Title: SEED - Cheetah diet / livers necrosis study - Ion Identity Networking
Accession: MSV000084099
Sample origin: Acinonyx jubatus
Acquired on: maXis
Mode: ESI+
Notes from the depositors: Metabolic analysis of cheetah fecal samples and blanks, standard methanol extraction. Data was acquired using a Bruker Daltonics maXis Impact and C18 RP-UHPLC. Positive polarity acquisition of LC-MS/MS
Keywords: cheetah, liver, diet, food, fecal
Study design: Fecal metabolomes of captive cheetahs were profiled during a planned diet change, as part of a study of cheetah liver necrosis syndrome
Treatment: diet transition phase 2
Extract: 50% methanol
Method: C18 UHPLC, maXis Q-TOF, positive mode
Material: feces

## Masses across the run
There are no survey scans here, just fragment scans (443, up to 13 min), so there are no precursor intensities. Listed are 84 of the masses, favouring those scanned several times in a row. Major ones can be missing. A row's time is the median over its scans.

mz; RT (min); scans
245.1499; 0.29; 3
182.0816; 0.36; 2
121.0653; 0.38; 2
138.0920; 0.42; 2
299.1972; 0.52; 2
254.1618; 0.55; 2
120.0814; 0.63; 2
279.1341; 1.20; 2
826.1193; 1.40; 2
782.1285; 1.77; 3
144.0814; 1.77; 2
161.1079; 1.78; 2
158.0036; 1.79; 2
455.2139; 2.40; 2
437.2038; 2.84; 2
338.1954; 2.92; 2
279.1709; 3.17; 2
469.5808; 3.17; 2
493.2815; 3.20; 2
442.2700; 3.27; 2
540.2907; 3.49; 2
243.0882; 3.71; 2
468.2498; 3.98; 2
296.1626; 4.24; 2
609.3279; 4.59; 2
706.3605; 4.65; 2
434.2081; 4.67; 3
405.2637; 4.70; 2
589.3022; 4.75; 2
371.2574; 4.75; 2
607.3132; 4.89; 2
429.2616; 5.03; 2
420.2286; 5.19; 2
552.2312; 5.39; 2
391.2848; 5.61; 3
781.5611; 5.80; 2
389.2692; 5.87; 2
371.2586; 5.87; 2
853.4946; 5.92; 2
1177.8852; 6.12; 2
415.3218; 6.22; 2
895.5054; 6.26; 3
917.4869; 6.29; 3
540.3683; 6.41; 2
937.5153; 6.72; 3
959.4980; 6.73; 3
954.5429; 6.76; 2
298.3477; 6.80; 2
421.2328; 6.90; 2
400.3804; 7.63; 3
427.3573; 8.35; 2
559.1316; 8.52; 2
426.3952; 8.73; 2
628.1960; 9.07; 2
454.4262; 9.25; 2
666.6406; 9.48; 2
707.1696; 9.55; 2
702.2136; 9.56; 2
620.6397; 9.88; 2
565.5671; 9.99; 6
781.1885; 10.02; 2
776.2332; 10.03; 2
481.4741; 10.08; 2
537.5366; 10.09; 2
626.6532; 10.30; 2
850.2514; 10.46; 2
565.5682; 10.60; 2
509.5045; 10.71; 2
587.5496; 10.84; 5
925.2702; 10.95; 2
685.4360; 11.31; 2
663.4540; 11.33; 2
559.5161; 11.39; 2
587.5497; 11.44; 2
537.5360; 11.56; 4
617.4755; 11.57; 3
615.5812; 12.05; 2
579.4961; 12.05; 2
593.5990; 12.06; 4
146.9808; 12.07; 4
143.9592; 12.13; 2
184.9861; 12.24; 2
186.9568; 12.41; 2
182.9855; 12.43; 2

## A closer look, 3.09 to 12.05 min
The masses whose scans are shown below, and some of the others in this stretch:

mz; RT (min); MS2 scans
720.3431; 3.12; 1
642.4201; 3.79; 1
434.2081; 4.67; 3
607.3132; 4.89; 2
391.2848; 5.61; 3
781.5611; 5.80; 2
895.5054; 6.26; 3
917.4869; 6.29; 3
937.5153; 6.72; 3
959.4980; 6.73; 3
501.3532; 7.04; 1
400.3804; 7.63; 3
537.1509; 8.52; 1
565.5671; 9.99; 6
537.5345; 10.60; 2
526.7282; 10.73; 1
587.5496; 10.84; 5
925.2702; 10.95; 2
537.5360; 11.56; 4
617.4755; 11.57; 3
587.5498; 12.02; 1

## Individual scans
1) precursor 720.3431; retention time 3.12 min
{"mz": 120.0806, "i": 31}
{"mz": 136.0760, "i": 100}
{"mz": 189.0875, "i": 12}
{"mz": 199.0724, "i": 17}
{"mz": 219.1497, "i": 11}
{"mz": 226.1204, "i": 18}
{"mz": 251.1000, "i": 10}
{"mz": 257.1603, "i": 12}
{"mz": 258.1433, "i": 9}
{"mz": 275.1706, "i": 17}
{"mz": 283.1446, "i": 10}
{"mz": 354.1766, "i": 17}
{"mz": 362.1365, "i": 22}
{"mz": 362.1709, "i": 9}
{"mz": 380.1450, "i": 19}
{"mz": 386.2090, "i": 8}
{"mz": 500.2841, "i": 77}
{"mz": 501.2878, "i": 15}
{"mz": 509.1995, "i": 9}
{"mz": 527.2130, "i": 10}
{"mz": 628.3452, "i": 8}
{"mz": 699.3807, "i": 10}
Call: Low-mass fragments fit 120.0806 C8H10N+. Often a marker: 120.0806 (phenylalanine immonium); isomers are possible.

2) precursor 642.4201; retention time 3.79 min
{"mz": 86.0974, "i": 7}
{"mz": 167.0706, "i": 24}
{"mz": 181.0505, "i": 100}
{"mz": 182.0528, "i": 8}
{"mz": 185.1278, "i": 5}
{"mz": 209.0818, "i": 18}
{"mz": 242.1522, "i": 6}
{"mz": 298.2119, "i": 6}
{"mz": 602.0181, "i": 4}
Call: Likely formula C30H55N7O8 ([M+H]+, ion C30H56N7O8+). A better scan would help confirm this. Estimated probability 0.87.
Peak formulas, by exact mass: 86.0974: C5H12N+; 167.0706: C9H11O3+; 181.0505: C9H9O4+; 209.0818: C11H13O4+

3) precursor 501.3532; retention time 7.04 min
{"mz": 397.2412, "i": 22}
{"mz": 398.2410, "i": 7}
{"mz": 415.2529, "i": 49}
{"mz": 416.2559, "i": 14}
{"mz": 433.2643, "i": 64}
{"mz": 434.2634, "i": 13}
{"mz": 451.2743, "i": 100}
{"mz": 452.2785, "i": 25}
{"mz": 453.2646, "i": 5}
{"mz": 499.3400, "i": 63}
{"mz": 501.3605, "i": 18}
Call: Tentative composition C29H50NaO5+. Another ion of the same compound would help confirm this. Much of the strong signal is not assigned to this ion.

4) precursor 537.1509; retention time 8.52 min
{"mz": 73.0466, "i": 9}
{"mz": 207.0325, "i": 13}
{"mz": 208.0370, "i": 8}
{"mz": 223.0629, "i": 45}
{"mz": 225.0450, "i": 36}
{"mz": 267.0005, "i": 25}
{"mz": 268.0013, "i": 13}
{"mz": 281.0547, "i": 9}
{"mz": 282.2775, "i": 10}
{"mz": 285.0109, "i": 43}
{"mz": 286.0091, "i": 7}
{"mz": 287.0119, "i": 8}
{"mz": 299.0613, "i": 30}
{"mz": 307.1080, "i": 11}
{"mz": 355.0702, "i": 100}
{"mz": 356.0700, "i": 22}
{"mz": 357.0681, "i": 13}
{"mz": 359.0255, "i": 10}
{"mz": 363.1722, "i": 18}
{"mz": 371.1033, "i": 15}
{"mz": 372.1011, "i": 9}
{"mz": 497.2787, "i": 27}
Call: Likely siloxane background ion. Estimated probability 0.95.

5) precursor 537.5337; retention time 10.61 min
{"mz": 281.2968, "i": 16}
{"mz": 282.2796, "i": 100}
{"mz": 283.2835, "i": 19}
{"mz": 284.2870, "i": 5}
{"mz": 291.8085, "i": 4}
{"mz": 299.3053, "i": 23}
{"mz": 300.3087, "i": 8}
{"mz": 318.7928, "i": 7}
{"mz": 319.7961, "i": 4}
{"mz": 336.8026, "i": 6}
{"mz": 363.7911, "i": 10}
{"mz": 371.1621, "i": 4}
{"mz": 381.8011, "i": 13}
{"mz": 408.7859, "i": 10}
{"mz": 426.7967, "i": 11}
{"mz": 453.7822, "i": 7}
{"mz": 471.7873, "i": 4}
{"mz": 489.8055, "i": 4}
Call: Tentatively N-[2-(hexadecanoylamino)ethyl]hexadecanamide, CCCCCCCCCCCCCCCC(=O)NCCNC(=O)CCCCCCCCCCCCCCC or a related isomer (C34H68N2O2, [M+H]+). Estimated probability 0.65.
Peak formulas, by exact mass: 281.2968: C18H37N2+; 282.2796: C18H36NO+; 299.3053: C18H39N2O+

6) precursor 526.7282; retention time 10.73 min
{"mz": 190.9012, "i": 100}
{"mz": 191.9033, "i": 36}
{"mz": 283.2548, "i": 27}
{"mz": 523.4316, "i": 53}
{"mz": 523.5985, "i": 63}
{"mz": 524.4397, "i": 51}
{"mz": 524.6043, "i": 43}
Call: Likely inorganic or metal-containing ion. Estimated probability 0.80.

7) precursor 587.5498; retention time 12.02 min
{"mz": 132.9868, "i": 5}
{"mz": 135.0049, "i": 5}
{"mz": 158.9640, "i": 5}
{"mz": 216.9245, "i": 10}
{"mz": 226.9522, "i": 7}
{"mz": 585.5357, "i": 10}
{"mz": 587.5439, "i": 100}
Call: Likely inorganic or metal-containing ion. Estimated probability 0.80.

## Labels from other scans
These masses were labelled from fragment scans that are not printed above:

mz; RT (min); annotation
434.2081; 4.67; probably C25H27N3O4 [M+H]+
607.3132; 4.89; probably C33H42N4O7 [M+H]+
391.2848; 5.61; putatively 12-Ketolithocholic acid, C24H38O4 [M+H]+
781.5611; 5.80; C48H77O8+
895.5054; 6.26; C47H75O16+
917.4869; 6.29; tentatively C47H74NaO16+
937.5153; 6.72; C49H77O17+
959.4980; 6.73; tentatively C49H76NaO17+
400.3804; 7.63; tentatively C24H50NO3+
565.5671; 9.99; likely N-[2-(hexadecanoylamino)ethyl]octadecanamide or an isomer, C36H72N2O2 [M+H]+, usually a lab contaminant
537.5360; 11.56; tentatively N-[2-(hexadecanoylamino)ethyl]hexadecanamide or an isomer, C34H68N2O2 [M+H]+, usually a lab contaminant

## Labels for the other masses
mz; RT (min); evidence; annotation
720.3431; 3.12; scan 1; not assigned
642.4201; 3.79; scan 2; probably C30H55N7O8 [M+H]+
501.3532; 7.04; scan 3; tentatively C29H50NaO5+ (the spectrum may be mixed)
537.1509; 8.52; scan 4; probably a siloxane background ion
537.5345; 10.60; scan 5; tentatively N-[2-(hexadecanoylamino)ethyl]hexadecanamide or an isomer, C34H68N2O2 [M+H]+, usually a lab contaminant
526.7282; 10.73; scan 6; probably an inorganic or metal-containing ion
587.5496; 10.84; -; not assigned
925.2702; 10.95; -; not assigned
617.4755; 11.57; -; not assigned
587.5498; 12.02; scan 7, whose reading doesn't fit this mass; not assigned